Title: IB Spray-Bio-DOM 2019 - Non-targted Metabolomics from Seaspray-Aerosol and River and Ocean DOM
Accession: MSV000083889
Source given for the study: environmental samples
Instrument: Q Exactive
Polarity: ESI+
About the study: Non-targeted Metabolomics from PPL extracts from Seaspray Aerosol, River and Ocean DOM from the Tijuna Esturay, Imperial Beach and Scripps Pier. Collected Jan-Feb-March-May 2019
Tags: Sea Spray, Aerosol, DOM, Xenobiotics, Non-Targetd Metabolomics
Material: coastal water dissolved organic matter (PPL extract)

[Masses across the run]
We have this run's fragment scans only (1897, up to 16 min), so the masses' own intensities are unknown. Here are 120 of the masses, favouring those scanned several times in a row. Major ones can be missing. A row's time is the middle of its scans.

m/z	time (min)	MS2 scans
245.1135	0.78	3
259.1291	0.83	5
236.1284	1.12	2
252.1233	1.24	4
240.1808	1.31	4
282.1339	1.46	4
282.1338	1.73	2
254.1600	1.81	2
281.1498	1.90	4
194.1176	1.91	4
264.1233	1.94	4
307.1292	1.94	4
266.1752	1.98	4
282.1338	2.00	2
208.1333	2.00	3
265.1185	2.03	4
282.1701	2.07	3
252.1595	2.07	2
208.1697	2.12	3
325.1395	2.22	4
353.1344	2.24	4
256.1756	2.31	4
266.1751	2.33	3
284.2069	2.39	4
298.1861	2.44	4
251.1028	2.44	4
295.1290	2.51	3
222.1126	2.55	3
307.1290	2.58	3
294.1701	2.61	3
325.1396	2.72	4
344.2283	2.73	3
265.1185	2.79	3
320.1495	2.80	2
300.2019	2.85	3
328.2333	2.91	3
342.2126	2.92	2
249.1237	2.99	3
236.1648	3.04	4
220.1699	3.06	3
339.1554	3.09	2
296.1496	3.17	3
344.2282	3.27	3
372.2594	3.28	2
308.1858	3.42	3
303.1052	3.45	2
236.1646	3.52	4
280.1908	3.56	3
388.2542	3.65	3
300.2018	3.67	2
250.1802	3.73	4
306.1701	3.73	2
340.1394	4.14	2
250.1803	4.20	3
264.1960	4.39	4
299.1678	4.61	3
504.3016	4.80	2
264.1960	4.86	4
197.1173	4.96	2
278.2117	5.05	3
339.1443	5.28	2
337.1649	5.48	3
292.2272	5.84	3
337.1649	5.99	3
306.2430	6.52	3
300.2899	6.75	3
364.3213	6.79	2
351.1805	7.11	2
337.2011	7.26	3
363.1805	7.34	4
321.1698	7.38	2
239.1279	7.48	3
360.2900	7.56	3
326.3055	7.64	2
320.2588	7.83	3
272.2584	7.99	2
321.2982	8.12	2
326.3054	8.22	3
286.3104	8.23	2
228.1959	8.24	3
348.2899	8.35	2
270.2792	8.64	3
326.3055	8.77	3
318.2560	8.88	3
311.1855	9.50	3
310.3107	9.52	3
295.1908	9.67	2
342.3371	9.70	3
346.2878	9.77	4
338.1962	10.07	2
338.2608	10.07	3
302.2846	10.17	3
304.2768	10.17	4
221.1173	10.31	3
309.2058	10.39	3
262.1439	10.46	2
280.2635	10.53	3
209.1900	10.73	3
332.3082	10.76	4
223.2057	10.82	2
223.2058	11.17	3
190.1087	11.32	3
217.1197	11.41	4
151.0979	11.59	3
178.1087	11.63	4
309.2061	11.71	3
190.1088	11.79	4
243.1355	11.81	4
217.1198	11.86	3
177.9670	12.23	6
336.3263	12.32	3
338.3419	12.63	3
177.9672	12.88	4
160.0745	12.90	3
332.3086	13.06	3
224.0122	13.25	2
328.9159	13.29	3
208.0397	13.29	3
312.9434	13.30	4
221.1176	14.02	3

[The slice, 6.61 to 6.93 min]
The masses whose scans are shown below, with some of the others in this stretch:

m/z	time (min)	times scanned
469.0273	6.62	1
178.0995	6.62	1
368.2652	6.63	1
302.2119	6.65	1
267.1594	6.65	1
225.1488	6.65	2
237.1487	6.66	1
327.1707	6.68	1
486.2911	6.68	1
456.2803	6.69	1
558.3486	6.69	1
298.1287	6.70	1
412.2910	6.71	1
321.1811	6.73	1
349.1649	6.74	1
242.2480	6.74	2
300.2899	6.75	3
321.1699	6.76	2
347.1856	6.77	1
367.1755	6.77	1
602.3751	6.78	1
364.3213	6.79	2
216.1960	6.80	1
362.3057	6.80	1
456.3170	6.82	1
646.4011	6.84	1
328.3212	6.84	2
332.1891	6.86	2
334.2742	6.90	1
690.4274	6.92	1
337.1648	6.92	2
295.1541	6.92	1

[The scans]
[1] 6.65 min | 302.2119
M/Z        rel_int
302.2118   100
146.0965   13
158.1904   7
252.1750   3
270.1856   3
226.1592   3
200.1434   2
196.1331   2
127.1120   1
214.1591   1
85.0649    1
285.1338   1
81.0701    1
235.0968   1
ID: Assigned product ions: 252.1750 C18H22N+, 146.0965 C10H12N+. C19H28NO2+; most likely C19H27NO2 as [M+H]+. No structure assigned.

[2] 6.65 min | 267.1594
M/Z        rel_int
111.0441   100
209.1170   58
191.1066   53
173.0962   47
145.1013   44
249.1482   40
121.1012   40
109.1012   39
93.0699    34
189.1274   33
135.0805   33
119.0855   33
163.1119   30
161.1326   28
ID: Fragment formulas: 249.1482 C15H21O3+, 209.1170 C12H17O3+, 191.1066 C12H15O2+, 173.0962 C12H13O+, 145.1013 C11H13+, 111.0441 C6H7O2+. Ion formula C15H23O4+; adduct and structure open.

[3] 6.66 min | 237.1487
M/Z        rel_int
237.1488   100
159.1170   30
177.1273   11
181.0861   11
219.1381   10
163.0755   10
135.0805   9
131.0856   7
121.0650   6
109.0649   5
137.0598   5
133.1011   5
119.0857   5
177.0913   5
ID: Peaks explained: 219.1381 C14H19O2+, 177.1273 C12H17O+, 163.0755 C10H11O2+, 159.1170 C12H15+. Level 3: related to the [M+H]+ ion of parthenolide, C=C1C(=O)OC2C1CCC(C)=CCCC1(C)OC21, with -C (-12.0000 Da). So [M+H]+ of C14H20O3. Treat the relationship as a lead only.

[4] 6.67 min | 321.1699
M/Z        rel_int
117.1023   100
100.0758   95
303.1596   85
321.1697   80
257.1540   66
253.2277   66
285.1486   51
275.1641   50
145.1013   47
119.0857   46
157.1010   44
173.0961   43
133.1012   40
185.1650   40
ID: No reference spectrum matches. No confident formula. Neutral losses: H2O to 303.1596, 2 H2O to 285.1486, CH2O2 to 275.1641, CH2O2 + H2O to 257.1540. Fragments with one fitting formula: 157.1010 C12H13+, 145.1013 C11H13+, 119.0857 C9H11+, 117.1023 C5H13N2O+, 100.0758 C5H10NO+.

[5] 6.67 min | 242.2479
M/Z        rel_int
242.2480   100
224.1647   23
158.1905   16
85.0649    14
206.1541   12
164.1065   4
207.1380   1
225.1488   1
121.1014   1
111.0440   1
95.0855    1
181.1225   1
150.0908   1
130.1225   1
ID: Ion formula C15H32NO+; adduct and structure open. A better scan would help confirm this.

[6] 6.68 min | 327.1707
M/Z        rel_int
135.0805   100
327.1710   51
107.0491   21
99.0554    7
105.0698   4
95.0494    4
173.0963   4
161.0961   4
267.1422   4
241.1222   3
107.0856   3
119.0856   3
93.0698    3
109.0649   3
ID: Assigned ions: 173.0963 C12H13O+, 135.0805 C9H11O+, 107.0491 C7H7O+, 105.0698 C8H9+, 99.0554 C4H7N2O+, 95.0494 C6H7O+. C19H23N2O3+; most likely C19H22N2O3 as [M+H]+. No structure assigned.

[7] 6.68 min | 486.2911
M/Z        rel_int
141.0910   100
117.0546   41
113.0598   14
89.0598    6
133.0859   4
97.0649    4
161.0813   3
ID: Fragment formulas: 141.0910 C8H13O2+, 117.0546 C5H9O3+, 113.0598 C6H9O2+, 89.0598 C4H9O2+. C21H44NO11+; most likely C21H40O11 as [M+NH4]+. No structure assigned.

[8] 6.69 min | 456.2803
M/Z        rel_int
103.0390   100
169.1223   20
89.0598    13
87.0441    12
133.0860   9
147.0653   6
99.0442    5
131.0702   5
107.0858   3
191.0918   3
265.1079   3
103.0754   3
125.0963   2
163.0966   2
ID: Fragments: 169.1223 C10H17O2+, 103.0390 C4H7O3+, 89.0598 C4H9O2+, 87.0441 C4H7O2+. C20H42NO10+; most likely C20H38O10 as [M+NH4]+. No structure assigned.

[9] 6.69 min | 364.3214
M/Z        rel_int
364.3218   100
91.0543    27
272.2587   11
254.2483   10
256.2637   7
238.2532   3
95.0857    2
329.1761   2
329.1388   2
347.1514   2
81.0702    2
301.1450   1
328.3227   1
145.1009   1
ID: Peaks explained: 272.2587 C16H34NO2+, 91.0543 C7H7+. C23H42NO2+; most likely C23H42NO2 as [M]+. No structure assigned. Class: Benzene and substituted derivatives.

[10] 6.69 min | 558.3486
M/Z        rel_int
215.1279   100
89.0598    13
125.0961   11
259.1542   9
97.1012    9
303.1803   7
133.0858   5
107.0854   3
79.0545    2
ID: Peaks explained: 215.1279 C11H19O4+, 125.0961 C8H13O+, 89.0598 C4H9O2+. C25H52NO12+; most likely C25H48O12 as [M+NH4]+. No structure assigned.
Structure candidates for C25H48O12 [M+NH4]+, most likely first:
- O=C(O)CCCCCCCC(=O)OCCOCCOCCOCCOCCOCCOCCOCCO (in silico): 0.13
- O=C(CCCCCCCC(=O)OCCOCCOCCOCCO)OCCOCCOCCOCCO (in silico): 0.09
- other: 0.78

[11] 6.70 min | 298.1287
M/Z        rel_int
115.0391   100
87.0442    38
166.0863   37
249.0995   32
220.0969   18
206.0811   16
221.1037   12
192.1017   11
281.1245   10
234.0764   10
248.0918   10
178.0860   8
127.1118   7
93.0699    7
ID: Ion formula C14H20NO6+; adduct and structure open.

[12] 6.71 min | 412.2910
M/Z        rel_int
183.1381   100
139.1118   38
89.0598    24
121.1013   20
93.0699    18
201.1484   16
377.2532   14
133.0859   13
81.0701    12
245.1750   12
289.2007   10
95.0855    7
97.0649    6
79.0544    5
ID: Peaks explained: 183.1381 C11H19O2+, 139.1118 C9H15O+. C19H42NO8+; most likely C19H38O8 as [M+NH4]+. No structure assigned.

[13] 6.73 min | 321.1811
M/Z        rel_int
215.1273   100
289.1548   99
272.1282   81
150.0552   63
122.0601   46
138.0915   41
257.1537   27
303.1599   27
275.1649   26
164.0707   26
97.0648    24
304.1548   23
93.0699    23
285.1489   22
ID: C17H25N2O4+; most likely C17H24N2O4 as [M+H]+. No structure assigned.

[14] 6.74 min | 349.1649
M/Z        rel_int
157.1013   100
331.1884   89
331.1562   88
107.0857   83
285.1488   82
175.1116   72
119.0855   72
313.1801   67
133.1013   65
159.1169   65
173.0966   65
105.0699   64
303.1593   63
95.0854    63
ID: Assigned product ions: 285.1488 C18H21O3+, 175.1116 C12H15O+, 157.1013 C12H13+, 133.1013 C10H13+, 119.0855 C9H11+, 107.0857 C8H11+. Ion formula C19H25O6+; adduct and structure open.
Structure candidates for C19H24O6 [M+H]+, most likely first:
- CC(C)C1OC(=O)C=C2C3(C)CCC(O)C4(C)C(=O)OC(C34)C3OC213: 0.06
- CC12CCC3OC(=O)C45CC(CCC4C34COC(OC1)C24)C(=O)C5O: 0.04
- other: 0.90

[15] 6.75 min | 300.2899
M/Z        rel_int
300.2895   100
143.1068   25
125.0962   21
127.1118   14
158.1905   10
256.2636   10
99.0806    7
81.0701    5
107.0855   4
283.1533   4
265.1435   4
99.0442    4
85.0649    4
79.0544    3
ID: Assigned product ions: 143.1068 C8H15O2+, 125.0962 C8H13O+. Ion formula C18H38NO2+; adduct and structure open. Possibly formed in the source.

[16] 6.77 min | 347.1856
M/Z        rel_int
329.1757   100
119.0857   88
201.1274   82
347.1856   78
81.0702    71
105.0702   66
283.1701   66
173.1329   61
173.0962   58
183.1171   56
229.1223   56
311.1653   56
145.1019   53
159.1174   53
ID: Assigned ions: 329.1757 C20H25O4+, 283.1701 C19H23O2+, 201.1274 C14H17O+, 119.0857 C9H11+, 105.0702 C8H9+, 81.0702 C6H9+. Ion formula C20H27O5+; adduct and structure open.

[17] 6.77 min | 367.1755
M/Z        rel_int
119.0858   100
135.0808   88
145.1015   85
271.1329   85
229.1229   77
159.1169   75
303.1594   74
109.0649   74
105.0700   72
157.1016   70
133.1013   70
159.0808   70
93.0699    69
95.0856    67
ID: Assigned product ions: 145.1015 C11H13+, 135.0808 C9H11O+, 119.0858 C9H11+. C19H27O7+; most likely C19H26O7 as [M+H]+. No structure assigned.

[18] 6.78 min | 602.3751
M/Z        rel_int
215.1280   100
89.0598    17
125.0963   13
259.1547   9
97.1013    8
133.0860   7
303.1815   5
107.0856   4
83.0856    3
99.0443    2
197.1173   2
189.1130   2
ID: Assigned product ions: 215.1280 C11H19O4+, 125.0963 C8H13O+, 89.0598 C4H9O2+. C27H56NO13+; most likely C27H52O13 as [M+NH4]+. No structure assigned.
Structure candidates for C27H52O13 [M+NH4]+, most likely first:
- O=C(O)CCCCCCCC(=O)OCCOCCOCCOCCOCCOCCOCCOCCOCCO (in silico): 0.15
- O=C(CCCCCCCC(=O)OCCOCCOCCOCCOCCO)OCCOCCOCCOCCO (in silico): 0.07
- other: 0.78

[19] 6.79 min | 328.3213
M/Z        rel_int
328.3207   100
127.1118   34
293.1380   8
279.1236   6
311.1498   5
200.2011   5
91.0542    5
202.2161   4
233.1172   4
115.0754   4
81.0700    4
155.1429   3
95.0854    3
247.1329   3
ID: Assigned product ions: 200.2011 C12H26NO+, 127.1118 C8H15O+, 91.0542 C7H7+. Ion formula C20H42NO2+; adduct and structure open.

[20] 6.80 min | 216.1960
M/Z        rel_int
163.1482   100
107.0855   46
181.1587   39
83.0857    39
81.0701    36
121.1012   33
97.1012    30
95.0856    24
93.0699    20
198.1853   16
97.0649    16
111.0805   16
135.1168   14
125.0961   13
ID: Fragment formulas: 181.1587 C12H21O+, 163.1482 C12H19+, 121.1012 C9H13+, 107.0855 C8H11+, 83.0857 C6H11+, 81.0701 C6H9+. Ion formula C12H26NO2+; adduct and structure open.

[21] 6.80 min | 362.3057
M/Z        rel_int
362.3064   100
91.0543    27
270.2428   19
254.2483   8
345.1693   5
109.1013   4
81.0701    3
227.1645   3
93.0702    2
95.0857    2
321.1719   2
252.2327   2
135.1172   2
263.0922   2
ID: Assigned ions: 270.2428 C16H32NO2+, 254.2483 C16H32NO+, 109.1013 C8H13+, 93.0702 C7H9+, 91.0543 C7H7+, 81.0701 C6H9+. C23H40NO2+; most likely C23H40NO2 as [M]+. No structure assigned. Class: Benzene and substituted derivatives.

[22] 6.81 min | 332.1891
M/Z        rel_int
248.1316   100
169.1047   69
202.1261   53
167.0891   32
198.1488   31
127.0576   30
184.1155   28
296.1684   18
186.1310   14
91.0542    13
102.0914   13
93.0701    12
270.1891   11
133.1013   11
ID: Peaks explained: 248.1316 C11H22NO3S+, 202.1261 C10H20NOS+, 169.1047 C10H17S+. C16H30NO4S+; most likely C16H29NO4S as [M+H]+. No structure assigned.

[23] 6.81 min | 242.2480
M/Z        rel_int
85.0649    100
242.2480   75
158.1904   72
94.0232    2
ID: C15H32NO+; most likely C15H31NO as [M+H]+. No structure assigned.

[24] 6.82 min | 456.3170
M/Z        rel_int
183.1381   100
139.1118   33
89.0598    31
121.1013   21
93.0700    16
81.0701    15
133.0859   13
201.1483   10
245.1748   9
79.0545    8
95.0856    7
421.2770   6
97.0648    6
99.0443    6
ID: Fragment formulas: 183.1381 C11H19O2+, 139.1118 C9H15O+. C21H46NO9+; most likely C21H42O9 as [M+NH4]+. No structure assigned.
Structure candidates for C21H42O9 [M+NH4]+, most likely first:
- O=C(CCCCCCCCO)OCCOCCOCCOCCOCCOCCO (in silico): 0.07
- O=C(O)CCCCCCCCOCCOCCOCCOCCOCCOCCO (in silico): 0.03
- other: 0.90

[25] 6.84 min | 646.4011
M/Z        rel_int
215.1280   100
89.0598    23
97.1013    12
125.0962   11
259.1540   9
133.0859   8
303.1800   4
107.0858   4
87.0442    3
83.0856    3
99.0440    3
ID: Fragment formulas: 215.1280 C11H19O4+, 97.1013 C7H13+, 89.0598 C4H9O2+. C29H60NO14+; most likely C29H56O14 as [M+NH4]+. No structure assigned.
Structure candidates for C29H56O14 [M+NH4]+, most likely first:
- O=C(O)CCCCCCCC(=O)OCCOCCOCCOCCOCCOCCOCCOCCOCCOCCO (in silico): 0.16
- other: 0.84

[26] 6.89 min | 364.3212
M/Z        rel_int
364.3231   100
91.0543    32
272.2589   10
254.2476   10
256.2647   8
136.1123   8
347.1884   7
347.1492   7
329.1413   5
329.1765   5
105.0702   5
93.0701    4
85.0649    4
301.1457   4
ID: Assigned ions: 272.2589 C16H34NO2+, 254.2476 C16H32NO+, 91.0543 C7H7+. C23H42NO2+; most likely C23H42NO2 as [M]+. No structure assigned.

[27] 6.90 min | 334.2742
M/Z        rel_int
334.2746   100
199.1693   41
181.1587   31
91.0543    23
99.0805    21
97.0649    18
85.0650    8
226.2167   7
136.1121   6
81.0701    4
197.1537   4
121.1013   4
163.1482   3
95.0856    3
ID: Fragments: 199.1693 C12H23O2+, 181.1587 C12H21O+. Ion formula C21H36NO2+; adduct and structure open.

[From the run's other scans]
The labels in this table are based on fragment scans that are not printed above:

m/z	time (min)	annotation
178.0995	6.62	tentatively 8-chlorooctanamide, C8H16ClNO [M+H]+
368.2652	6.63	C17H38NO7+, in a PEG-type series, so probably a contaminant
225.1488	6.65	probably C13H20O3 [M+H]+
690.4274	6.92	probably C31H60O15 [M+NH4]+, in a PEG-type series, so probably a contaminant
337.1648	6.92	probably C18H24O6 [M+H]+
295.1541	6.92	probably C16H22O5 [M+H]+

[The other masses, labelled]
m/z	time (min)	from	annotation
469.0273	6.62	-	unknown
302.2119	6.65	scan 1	probably C19H27NO2 [M+H]+
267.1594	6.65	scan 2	C15H23O4+
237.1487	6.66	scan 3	probably C14H20O3 [M+H]+
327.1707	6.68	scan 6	probably C19H22N2O3 [M+H]+
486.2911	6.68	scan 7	probably C21H40O11 [M+NH4]+
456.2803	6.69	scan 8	probably C20H38O10 [M+NH4]+
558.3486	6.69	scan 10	probably C25H48O12 [M+NH4]+, in a PEG-type series, so probably a contaminant
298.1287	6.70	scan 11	C14H20NO6+
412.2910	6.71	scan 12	probably C19H38O8 [M+NH4]+, in a PEG-type series, so probably a contaminant
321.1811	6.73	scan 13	probably C17H24N2O4 [M+H]+
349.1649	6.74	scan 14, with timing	probably [M+H-H2O]+ of the molecule that gives 367.1755 (C19H26O7)
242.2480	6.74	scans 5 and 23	probably C15H31NO [M+H]+
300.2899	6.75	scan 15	C18H38NO2+
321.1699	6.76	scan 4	unknown
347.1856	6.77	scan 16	C20H27O5+
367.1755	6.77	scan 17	probably C19H26O7 [M+H]+
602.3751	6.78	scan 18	probably C27H52O13 [M+NH4]+, in a PEG-type series, so probably a contaminant
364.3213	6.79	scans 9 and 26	probably C23H42NO2 [M]+
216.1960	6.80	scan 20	C12H26NO2+
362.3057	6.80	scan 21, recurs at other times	probably C23H40NO2 [M]+ (perhaps background, or a peak's tail)
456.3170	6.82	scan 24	probably C21H42O9 [M+NH4]+, in a PEG-type series, so probably a contaminant
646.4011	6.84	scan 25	probably C29H56O14 [M+NH4]+, in a PEG-type series, so probably a contaminant
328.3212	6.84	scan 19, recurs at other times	C20H42NO2+ (perhaps background, or a peak's tail)
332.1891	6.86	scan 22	probably C16H29NO4S [M+H]+
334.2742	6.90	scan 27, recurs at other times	C21H36NO2+ (perhaps background, or a peak's tail)

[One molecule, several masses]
- At 6.77 min, 2 masses probably come from one molecule, C19H26O7: 367.1755 [M+H]+ and 349.1649 [M+H-H2O]+.